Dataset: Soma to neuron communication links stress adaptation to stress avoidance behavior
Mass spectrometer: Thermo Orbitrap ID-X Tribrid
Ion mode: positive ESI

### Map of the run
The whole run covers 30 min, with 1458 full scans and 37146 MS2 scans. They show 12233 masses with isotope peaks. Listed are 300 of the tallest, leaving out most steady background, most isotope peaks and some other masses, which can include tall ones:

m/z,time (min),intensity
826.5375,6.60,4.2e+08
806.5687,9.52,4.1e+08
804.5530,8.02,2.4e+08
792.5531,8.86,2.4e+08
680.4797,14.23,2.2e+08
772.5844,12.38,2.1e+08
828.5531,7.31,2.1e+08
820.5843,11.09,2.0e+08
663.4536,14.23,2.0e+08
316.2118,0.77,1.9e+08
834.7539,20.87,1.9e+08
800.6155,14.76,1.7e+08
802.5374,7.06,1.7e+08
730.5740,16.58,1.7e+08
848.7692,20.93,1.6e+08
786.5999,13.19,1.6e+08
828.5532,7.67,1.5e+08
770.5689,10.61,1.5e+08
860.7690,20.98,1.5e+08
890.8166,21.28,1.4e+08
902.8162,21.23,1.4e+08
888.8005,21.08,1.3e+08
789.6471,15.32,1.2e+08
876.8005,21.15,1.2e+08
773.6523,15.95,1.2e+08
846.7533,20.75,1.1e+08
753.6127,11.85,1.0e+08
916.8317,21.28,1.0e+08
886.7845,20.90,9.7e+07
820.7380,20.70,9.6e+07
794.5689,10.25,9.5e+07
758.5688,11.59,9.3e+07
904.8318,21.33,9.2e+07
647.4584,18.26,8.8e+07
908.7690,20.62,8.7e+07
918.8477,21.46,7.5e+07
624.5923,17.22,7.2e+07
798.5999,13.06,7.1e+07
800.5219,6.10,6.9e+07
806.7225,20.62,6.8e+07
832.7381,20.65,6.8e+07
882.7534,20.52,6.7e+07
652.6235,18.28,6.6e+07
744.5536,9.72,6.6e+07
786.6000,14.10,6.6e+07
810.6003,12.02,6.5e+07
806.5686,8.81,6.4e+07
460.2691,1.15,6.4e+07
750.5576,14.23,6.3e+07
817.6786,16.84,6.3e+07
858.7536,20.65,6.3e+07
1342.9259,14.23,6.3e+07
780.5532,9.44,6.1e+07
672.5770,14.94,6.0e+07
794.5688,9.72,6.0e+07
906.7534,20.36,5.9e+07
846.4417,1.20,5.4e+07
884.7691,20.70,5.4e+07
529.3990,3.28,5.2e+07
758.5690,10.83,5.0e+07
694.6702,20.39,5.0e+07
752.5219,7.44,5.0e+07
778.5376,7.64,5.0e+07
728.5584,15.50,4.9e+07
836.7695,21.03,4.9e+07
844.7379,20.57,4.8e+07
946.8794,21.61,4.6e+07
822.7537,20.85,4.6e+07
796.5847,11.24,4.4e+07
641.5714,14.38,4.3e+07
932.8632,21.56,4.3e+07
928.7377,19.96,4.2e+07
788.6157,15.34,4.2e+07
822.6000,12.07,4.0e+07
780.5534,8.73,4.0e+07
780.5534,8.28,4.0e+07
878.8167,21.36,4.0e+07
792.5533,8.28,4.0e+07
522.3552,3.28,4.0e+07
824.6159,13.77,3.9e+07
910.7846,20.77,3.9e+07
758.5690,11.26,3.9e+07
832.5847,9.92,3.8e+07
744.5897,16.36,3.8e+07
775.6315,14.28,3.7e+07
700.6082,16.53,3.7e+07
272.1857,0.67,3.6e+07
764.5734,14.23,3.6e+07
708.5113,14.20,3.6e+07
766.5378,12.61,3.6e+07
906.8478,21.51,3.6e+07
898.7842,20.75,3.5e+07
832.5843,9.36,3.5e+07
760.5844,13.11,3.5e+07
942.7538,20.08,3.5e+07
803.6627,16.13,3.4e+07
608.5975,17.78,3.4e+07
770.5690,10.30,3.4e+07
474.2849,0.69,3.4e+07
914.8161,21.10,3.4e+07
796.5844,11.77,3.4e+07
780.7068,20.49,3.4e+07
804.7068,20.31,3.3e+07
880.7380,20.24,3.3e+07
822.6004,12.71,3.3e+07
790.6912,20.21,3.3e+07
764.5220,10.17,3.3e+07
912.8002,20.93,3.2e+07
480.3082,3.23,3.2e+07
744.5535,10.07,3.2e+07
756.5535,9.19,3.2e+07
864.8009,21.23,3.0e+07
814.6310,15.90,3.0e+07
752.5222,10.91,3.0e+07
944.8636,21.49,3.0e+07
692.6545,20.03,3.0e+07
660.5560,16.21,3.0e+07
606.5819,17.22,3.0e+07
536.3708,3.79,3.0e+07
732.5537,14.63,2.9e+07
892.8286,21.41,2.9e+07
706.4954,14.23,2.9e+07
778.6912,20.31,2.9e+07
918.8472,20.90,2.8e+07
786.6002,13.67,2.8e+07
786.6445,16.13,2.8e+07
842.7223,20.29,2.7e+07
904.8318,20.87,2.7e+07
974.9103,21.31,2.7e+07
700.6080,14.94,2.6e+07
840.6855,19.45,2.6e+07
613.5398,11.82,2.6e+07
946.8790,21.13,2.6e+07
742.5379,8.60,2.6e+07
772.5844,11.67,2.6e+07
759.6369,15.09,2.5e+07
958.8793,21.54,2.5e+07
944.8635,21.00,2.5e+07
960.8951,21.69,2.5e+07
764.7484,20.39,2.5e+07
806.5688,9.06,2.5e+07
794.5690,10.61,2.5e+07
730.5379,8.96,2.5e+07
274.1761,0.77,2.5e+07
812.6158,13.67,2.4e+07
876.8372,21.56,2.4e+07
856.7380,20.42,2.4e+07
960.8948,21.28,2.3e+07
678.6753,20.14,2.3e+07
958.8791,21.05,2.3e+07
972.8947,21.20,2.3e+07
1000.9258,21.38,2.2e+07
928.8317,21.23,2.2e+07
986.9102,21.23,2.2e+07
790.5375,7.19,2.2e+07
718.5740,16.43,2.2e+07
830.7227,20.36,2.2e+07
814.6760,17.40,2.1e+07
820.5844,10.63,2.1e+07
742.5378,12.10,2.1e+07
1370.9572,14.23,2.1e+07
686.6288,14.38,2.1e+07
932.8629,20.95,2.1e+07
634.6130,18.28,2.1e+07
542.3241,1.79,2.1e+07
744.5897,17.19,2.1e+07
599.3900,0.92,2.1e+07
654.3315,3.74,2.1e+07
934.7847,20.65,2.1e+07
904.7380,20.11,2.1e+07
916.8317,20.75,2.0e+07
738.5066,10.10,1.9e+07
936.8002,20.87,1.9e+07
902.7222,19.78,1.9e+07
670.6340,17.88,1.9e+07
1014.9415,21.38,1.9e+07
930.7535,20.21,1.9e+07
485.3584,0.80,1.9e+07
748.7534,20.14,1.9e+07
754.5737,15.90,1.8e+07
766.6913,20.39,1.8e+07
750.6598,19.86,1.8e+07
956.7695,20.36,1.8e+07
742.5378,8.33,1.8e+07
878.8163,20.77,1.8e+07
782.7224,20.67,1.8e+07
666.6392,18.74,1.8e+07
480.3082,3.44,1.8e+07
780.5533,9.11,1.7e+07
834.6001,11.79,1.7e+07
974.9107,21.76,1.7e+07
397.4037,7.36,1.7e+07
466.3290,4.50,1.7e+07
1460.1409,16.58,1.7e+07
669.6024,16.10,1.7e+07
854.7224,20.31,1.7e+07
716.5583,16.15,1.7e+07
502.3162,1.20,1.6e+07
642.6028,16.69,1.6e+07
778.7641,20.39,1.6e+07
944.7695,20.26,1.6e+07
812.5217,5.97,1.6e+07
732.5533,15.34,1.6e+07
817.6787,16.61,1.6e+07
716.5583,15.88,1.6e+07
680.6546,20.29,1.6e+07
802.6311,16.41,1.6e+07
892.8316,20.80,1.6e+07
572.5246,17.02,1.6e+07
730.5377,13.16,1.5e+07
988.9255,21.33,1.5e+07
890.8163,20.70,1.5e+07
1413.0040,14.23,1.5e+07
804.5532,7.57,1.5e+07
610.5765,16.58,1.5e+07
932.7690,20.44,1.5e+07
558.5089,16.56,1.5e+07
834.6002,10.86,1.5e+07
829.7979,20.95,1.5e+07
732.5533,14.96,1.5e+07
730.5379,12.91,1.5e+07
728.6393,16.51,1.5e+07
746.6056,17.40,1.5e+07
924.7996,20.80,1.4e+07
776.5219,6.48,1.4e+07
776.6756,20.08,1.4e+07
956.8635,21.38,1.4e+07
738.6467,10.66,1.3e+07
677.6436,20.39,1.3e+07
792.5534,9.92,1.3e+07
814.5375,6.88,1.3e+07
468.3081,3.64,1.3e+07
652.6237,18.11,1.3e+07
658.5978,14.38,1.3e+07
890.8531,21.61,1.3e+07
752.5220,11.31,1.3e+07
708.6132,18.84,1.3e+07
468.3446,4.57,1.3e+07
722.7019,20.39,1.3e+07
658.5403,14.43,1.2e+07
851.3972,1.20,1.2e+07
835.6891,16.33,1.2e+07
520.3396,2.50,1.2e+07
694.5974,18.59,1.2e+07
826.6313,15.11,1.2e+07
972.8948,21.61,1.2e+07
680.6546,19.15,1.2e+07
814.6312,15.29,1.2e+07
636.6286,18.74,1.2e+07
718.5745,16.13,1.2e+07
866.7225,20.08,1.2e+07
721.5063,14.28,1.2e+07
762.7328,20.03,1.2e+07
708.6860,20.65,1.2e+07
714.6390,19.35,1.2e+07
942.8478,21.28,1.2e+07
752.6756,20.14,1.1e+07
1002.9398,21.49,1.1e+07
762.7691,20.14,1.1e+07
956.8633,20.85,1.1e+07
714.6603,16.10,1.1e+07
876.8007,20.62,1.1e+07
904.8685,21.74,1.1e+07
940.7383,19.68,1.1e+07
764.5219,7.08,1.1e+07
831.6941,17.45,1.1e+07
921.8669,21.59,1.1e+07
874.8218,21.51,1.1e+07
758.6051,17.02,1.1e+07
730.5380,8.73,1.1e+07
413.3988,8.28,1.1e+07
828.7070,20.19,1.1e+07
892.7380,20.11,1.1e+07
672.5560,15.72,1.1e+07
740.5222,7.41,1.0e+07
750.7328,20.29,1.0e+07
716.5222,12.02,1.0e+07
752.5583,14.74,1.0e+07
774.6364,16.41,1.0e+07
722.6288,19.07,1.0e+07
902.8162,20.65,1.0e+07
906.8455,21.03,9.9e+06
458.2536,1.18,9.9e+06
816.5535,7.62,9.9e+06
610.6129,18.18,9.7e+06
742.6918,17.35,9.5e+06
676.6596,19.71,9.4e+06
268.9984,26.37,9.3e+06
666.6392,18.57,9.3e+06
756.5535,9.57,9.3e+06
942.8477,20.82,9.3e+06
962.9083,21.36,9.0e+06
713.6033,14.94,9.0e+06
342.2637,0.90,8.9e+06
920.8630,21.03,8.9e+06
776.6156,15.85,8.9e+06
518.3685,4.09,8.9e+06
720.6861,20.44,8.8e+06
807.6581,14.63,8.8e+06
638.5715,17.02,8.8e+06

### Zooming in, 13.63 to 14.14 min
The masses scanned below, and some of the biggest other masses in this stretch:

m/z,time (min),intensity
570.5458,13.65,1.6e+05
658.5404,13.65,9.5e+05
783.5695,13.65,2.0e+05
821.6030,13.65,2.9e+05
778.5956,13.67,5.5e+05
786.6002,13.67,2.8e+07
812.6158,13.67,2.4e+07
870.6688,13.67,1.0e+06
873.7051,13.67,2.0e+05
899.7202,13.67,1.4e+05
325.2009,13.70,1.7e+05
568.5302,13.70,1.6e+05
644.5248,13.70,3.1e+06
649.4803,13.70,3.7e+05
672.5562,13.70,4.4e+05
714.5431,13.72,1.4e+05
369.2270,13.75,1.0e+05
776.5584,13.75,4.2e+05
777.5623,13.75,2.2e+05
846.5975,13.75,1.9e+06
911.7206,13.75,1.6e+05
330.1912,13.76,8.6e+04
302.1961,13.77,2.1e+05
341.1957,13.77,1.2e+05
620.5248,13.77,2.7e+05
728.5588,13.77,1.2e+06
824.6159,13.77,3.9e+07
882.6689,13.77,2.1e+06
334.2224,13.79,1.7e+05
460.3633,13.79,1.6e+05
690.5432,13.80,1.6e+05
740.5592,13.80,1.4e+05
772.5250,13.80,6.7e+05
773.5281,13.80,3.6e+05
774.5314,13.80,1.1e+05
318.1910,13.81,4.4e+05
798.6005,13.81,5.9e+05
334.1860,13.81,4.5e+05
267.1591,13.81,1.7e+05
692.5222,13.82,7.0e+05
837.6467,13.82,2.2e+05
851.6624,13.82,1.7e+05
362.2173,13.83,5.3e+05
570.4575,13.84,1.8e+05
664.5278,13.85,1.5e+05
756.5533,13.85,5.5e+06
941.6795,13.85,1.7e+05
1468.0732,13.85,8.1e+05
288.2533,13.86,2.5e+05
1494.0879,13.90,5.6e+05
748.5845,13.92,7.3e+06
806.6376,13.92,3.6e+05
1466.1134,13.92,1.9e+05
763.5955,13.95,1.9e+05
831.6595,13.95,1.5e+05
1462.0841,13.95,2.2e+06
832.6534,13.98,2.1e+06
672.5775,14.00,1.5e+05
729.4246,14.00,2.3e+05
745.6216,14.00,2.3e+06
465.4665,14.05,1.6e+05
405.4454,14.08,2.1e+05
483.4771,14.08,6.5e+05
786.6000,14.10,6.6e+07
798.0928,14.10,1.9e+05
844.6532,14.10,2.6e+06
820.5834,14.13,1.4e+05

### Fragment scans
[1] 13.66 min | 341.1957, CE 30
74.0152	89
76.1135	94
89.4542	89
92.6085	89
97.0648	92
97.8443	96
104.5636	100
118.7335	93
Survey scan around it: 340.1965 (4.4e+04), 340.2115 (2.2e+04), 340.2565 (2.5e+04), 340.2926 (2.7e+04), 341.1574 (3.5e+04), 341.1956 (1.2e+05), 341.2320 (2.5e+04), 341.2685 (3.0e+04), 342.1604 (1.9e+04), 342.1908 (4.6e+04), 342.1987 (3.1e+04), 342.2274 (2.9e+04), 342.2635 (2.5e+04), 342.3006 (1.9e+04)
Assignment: Best ion formula, uncertain: C18H29O6+. A better scan would help confirm this. Much of the strong signal is not assigned to this ion.

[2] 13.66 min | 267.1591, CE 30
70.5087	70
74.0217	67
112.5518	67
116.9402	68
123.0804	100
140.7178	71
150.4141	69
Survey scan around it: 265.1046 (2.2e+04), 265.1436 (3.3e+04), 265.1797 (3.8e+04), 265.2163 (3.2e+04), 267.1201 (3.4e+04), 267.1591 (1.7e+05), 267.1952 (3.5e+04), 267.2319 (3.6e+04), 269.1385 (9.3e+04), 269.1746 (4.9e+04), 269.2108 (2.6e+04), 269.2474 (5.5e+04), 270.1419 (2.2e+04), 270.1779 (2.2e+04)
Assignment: Best ion formula, uncertain: C15H23O4+. A better scan would help confirm this. Much of the strong signal is not assigned to this ion.

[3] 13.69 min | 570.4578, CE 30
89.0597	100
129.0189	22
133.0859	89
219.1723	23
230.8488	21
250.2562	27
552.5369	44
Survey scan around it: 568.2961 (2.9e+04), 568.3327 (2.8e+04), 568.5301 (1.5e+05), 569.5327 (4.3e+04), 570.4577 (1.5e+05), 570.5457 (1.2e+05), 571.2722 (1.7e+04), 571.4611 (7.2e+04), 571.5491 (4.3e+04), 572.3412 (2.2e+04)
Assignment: C29H64NO9+; most likely C29H60O9 as [M+NH4]+. No structure assigned. A better scan would help confirm this. (p = 0.86).
Annotated peaks: 89.0597: C4H9O2+; 129.0189: C5H5O4+; 133.0859: C6H13O3+
Possible structures for C29H60O9 [M+NH4]+ (probability): CCCCCCCCCCCCCOCCOCCOCCOCCOCCOCCOCCOCCO (29%); CC(C)CCCCCCCCCCOCCOCCOCCOCCOCCOCCOCCOCCO (4%); CCCCCCCCCCCCOCC(C)OCCOCCOCCOCCOCCOCCOCCO (3%); other (64%)

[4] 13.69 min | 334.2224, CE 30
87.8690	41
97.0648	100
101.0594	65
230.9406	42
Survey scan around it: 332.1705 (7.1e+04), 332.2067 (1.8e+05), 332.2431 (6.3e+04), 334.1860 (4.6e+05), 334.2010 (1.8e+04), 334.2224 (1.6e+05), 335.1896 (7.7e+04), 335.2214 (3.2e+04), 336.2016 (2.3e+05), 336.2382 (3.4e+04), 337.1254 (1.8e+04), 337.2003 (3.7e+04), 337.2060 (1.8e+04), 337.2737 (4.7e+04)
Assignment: Best ion formula, uncertain: C16H32NO6+. (p = 0.64) The spectrum may be mixed.
Annotated peaks: 97.0648: C6H9O+; 101.0594: C5H9O2+

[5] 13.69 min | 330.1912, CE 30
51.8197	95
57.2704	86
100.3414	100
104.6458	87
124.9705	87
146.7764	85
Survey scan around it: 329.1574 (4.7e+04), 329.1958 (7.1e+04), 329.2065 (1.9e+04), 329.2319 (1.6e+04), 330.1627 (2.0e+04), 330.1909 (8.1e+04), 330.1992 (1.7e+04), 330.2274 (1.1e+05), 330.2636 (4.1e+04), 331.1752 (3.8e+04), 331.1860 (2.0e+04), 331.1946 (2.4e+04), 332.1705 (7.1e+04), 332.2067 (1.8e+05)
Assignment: Best ion formula, uncertain: C16H28NO6+. A better scan would help confirm this. Much of the strong signal is not assigned to this ion. The spectrum may be mixed.

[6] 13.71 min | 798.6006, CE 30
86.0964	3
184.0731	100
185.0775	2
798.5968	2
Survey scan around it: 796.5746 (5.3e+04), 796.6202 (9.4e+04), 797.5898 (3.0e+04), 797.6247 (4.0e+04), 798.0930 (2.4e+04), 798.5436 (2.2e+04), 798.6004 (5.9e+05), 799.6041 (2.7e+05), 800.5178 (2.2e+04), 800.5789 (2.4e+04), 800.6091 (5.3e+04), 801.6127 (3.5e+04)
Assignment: Best ion formula, uncertain: C45H85NO8P+.
Annotated peaks: 184.0731: C5H15NO4P+; 798.5968: C45H85NO8P+ (precursor)

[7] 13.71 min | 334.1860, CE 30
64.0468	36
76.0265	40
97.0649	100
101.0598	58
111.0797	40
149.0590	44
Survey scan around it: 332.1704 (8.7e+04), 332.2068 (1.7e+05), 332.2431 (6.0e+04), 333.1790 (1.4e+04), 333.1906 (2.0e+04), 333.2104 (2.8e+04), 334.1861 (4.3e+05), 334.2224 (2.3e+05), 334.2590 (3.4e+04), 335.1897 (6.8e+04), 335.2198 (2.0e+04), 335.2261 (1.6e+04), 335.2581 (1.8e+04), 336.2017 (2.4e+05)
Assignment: Best ion formula, uncertain: C15H28NO7+. A better scan would help confirm this. (p = 0.83).
Annotated peaks: 97.0649: C6H9O+; 101.0598: C5H9O2+; 111.0797: C7H11O+; 149.0590: C9H9O2+

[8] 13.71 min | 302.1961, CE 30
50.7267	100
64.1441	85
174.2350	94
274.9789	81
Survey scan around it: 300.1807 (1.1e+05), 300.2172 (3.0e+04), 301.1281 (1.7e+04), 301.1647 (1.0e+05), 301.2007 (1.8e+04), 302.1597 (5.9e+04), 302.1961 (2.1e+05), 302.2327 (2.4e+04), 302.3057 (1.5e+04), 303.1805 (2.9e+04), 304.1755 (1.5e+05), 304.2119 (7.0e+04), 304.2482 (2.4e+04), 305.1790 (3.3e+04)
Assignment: Best ion formula, uncertain: C15H28NO5+. A better scan would help confirm this. Much of the strong signal is not assigned to this ion.

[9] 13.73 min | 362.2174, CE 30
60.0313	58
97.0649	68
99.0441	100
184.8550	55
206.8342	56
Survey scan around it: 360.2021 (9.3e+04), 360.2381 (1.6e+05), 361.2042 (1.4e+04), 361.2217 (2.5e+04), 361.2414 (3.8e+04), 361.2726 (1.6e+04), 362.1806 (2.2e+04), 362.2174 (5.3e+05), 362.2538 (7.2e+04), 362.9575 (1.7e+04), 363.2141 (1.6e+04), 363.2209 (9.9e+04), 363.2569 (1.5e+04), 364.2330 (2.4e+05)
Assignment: Ion formula C17H32NO7+; adduct and structure open. A better scan would help confirm this. Much of the strong signal is not assigned to this ion.

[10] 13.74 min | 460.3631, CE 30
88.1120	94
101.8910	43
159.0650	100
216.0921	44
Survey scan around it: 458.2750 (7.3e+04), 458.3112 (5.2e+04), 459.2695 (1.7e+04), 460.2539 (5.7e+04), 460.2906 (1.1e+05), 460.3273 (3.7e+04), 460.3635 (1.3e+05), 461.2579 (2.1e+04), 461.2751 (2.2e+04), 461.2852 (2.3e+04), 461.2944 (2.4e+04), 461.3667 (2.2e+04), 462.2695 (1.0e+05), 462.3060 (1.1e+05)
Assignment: Ion formula C25H50NO6+; adduct and structure open. A better scan would help confirm this. (p = 0.95) The spectrum may be mixed.
Annotated peaks: 159.0650: C7H11O4+

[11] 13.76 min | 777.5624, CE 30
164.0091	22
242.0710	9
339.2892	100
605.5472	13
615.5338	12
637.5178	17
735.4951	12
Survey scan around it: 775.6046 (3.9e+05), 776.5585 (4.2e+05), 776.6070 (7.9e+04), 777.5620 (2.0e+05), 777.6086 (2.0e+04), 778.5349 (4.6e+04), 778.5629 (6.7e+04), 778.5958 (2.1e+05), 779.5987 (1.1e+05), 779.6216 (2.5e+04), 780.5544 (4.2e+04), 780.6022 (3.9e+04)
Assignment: Ion formula C45H79NO7P+; adduct and structure open. The selected precursor is its M+1 isotope peak. (p = 0.96)

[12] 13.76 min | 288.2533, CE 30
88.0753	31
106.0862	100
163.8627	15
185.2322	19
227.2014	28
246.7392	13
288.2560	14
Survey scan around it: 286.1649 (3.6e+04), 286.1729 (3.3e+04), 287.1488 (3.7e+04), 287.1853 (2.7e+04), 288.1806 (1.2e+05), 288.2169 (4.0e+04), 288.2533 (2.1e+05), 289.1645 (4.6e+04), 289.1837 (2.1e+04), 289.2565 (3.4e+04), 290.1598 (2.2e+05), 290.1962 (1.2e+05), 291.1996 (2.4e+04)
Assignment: C16H34NO3+; most likely C16H33NO3 as [M+H]+. No structure assigned. A better scan would help confirm this. (p = 0.83).
Annotated peaks: 88.0753: C4H10NO+; 106.0862: C4H12NO2+; 288.2560: C16H34NO3+ (precursor)
Possible structures for C16H33NO3 [M+H]+ (probability): Lauryl diethanolamide, CCCCCCCCCCCC(=O)N(CCO)CCO (29%); other (71%)

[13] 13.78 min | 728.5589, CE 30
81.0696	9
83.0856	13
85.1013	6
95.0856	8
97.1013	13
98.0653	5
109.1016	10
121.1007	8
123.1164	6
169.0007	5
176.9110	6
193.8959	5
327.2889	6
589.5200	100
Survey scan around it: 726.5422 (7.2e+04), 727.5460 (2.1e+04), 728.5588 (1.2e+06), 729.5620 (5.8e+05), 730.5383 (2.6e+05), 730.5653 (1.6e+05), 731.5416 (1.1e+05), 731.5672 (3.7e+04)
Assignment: Best ion formula, uncertain: C41H79NO7P+.

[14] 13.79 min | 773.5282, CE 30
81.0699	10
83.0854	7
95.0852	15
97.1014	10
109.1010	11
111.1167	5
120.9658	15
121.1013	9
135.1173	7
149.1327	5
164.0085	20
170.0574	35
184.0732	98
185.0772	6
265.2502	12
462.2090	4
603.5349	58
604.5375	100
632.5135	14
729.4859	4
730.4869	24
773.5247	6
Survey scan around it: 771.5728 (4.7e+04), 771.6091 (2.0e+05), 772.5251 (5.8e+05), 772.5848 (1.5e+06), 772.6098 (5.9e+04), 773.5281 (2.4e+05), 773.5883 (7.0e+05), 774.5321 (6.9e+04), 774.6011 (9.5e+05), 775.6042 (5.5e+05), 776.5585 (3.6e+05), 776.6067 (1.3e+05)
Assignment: Best ion formula, uncertain: C43H76NNaO7P+. The selected precursor is its M+1 isotope peak. (p = 0.75) The spectrum may be mixed.

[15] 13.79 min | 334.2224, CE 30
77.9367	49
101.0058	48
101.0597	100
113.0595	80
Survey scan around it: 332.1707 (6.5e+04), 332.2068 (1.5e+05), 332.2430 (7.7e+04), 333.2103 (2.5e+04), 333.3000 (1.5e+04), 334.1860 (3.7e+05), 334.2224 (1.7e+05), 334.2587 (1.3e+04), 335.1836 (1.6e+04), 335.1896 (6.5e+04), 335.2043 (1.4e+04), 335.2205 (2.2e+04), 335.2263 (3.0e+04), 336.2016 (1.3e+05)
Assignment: Best ion formula, uncertain: C16H32NO6+. (p = 0.89) The spectrum may be mixed.
Annotated peaks: 101.0597: C5H9O2+; 113.0595: C6H9O2+

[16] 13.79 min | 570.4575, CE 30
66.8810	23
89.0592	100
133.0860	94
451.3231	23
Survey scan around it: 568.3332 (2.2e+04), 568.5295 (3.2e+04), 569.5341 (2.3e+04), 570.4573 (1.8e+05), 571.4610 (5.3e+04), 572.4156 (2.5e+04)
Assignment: C29H64NO9+; most likely C29H60O9 as [M+NH4]+. No structure assigned. A better scan would help confirm this. (p = 0.86).
Annotated peaks: 89.0592: C4H9O2+; 133.0860: C6H13O3+
Possible structures for C29H60O9 [M+NH4]+ (probability): CCCCCCCCCCCCCOCCOCCOCCOCCOCCOCCOCCOCCO (29%); CC(C)CCCCCCCCCCOCCOCCOCCOCCOCCOCCOCCOCCO (4%); CCCCCCCCCCCCOCC(C)OCCOCCOCCOCCOCCOCCOCCO (3%); other (64%)

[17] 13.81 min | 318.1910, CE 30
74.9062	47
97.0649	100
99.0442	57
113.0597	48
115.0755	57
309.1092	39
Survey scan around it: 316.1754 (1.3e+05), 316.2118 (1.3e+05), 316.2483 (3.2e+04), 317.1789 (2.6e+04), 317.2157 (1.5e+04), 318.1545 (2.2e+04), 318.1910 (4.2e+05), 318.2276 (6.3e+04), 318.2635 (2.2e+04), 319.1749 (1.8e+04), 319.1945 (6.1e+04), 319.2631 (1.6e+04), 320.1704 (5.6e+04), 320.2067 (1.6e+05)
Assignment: Best ion formula, uncertain: C15H28NO6+. (p = 0.78).
Annotated peaks: 97.0649: C6H9O+; 99.0442: C5H7O2+; 113.0597: C6H9O2+; 115.0755: C6H11O2+

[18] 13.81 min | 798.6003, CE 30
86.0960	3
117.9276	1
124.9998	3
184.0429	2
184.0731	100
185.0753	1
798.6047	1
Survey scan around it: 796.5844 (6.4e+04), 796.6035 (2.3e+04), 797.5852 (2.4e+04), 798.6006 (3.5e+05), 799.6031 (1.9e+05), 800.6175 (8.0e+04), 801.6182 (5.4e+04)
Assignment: Best ion formula, uncertain: C45H85NO8P+. (p = 0.89).
Annotated peaks: 184.0731: C5H15NO4P+; 798.6047: C45H85NO8P+ (precursor)

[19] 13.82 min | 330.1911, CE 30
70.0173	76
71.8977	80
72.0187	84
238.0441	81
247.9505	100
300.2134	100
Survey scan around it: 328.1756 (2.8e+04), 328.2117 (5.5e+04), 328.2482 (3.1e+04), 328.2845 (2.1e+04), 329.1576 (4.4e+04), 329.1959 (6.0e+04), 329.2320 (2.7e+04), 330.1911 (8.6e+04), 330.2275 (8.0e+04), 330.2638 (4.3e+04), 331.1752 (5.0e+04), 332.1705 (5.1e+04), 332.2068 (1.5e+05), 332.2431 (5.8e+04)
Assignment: Best ion formula, uncertain: C16H28NO6+. A better scan would help confirm this. Much of the strong signal is not assigned to this ion. The spectrum may be mixed.

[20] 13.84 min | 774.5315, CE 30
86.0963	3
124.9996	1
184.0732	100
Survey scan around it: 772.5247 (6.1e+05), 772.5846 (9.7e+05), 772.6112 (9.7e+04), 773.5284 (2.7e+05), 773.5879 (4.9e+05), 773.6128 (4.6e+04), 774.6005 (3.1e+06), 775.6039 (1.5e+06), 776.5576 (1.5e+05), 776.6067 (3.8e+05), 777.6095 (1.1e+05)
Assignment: Best ion formula, uncertain: C43H76NNaO7P+. The selected precursor is its M+2 isotope peak. (p = 0.63) The spectrum may be mixed.

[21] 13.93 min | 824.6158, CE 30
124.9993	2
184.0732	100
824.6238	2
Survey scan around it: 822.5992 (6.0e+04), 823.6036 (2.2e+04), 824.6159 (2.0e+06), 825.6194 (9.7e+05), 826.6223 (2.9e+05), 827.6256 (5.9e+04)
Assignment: C47H87NO8P+; most likely C47H86NO8P as [M+H]+. No structure assigned. (p = 1.00).
Annotated peaks: 184.0732: C5H15NO4P+; 824.6238: C47H87NO8P+ (precursor)

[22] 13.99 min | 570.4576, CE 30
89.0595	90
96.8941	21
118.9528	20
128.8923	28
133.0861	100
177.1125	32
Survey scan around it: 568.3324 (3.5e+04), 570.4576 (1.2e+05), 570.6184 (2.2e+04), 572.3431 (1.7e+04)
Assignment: C29H64NO9+; most likely C29H60O9 as [M+NH4]+. No structure assigned. (p = 0.91).
Annotated peaks: 89.0595: C4H9O2+; 133.0861: C6H13O3+; 177.1125: C8H17O4+
Possible structures for C29H60O9 [M+NH4]+ (probability): CCCCCCCCCCCC(C)OCCOCCOCCOCCOCCOCCOCCOCCO (26%); CCCCCCCCCCCCCOCCOCCOCCOCCOCCOCCOCCOCCO (14%); CCCCCCCCCCC(CC)OCCOCCOCCOCCOCCOCCOCCOCCO (in silico) (4%); CCCCCCC(CCCCCC)OCCOCCOCCOCCOCCOCCOCCOCCO (in silico) (3%); other (53%)

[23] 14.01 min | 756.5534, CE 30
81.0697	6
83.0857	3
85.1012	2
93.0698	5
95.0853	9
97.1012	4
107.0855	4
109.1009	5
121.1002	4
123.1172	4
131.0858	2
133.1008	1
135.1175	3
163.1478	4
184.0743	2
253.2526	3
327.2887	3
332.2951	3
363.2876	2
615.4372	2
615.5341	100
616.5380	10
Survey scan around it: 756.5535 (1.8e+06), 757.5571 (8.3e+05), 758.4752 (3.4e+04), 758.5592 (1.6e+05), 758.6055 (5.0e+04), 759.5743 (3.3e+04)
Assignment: [M+H]+ of PE 37:3, C42H78NO8P (rule-based lipid annotation). Sum composition; the individual chains are not resolved.
Annotated peaks: 81.0697: C6H9+; 93.0698: C7H9+; 95.0853: C7H11+; 109.1009: C8H13+; 121.1002: C9H13+; 163.1478: C12H19+; 615.5341: C40H71O4+

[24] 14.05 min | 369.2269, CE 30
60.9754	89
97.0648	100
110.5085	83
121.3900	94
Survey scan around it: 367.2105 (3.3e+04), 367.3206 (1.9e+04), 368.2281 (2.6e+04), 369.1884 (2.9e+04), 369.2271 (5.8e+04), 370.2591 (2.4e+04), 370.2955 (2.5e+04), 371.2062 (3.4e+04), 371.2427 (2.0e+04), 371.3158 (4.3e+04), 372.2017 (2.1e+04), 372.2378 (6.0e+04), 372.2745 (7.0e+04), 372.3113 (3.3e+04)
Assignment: Best ion formula, uncertain: C20H33O6+. This ion alone may not settle the call. Much of the strong signal is not assigned to this ion.

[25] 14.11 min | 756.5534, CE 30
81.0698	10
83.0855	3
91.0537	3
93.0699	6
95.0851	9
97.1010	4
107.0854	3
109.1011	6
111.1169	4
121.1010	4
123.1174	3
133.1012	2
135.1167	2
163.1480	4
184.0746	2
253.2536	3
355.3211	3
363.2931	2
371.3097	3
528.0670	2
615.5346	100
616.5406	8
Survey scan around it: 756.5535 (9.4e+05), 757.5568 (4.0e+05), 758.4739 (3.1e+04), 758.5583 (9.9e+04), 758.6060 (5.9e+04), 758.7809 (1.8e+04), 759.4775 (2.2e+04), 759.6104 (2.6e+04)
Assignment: [M+H]+ of PE 37:3, C42H78NO8P (rule-based lipid annotation).
Annotated peaks: 81.0698: C6H9+; 93.0699: C7H9+; 95.0851: C7H11+; 109.1011: C8H13+; 121.1010: C9H13+; 163.1480: C12H19+; 615.5346: C40H71O4+

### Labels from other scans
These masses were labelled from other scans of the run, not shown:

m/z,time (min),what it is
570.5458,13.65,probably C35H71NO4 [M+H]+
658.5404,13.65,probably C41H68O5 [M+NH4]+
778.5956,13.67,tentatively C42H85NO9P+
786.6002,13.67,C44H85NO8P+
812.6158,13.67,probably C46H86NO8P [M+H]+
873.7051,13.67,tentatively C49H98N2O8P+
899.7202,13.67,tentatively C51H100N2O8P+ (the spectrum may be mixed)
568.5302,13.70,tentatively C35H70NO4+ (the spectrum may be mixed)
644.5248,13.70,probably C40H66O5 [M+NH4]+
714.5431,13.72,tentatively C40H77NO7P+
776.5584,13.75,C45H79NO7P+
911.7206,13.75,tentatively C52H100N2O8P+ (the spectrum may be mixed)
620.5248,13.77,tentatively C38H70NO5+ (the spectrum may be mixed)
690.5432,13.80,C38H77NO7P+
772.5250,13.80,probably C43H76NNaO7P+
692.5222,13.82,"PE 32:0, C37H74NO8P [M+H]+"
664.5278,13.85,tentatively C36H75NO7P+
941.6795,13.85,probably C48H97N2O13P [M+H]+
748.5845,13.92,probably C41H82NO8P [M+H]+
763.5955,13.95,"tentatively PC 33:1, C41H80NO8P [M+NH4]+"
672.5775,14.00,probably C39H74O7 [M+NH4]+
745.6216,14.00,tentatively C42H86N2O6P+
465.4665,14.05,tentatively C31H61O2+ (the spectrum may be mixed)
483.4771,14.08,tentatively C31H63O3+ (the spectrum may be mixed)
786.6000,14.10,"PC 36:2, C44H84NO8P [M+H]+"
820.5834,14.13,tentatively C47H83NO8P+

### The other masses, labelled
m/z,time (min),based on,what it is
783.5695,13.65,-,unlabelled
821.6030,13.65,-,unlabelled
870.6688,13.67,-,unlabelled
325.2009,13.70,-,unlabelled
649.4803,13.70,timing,probably [M+Na]+ of the molecule that gives 644.5248 (C40H66O5)
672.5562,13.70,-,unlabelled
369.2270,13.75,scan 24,tentatively C20H33O6+ (the spectrum may be mixed)
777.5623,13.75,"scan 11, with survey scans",probably an isotope peak of 776.5584
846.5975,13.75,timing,probably [M+Na]+ of the molecule that gives 824.6159 (C47H86NO8P)
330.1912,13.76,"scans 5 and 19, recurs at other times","tentatively C16H28NO6+ (the spectrum may be mixed) (perhaps background, or a peak's tail)"
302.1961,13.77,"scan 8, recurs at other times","tentatively C15H28NO5+ (the spectrum may be mixed) (perhaps background, or a peak's tail)"
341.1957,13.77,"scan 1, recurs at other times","tentatively C18H29O6+ (the spectrum may be mixed) (perhaps background, or a peak's tail)"
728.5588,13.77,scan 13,tentatively C41H79NO7P+
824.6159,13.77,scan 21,probably C47H86NO8P [M+H]+
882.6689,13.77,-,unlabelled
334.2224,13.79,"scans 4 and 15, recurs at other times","tentatively C16H32NO6+ (the spectrum may be mixed) (perhaps background, or a peak's tail)"
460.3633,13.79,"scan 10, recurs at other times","probably C25H50NO6+ (the spectrum may be mixed) (perhaps background, or a peak's tail)"
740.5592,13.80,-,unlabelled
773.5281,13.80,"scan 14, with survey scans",probably an isotope peak of 772.5250
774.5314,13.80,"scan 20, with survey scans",probably an isotope peak of 772.5250
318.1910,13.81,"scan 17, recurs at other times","tentatively C15H28NO6+ (perhaps background, or a peak's tail)"
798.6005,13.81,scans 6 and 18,tentatively C45H85NO8P+
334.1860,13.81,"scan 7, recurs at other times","tentatively C15H28NO7+ (perhaps background, or a peak's tail)"
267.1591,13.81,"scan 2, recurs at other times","tentatively C15H23O4+ (the spectrum may be mixed) (perhaps background, or a peak's tail)"
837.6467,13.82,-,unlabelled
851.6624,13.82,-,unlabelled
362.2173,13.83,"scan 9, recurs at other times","probably C17H32NO7+ (the spectrum may be mixed) (perhaps background, or a peak's tail)"
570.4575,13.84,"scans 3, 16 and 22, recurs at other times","probably C29H60O9 [M+NH4]+ (perhaps background, or a peak's tail)"
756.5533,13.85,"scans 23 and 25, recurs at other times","PE 37:3, C42H78NO8P [M+H]+ (perhaps background, or a peak's tail)"
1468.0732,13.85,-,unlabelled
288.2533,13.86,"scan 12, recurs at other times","probably C16H33NO3 [M+H]+ (perhaps background, or a peak's tail)"
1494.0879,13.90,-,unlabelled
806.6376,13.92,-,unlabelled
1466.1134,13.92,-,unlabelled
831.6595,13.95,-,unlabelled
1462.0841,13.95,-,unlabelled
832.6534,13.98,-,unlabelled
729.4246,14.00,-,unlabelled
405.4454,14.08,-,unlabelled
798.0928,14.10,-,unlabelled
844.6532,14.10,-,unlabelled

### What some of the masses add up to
- At 13.70 min, 2 masses probably come from one molecule, C40H66O5: 644.5248 [M+NH4]+ and 649.4803 [M+Na]+.
- At 13.77 min, 2 masses probably come from one molecule, C47H86NO8P: 824.6159 [M+H]+ and 846.5975 [M+Na]+.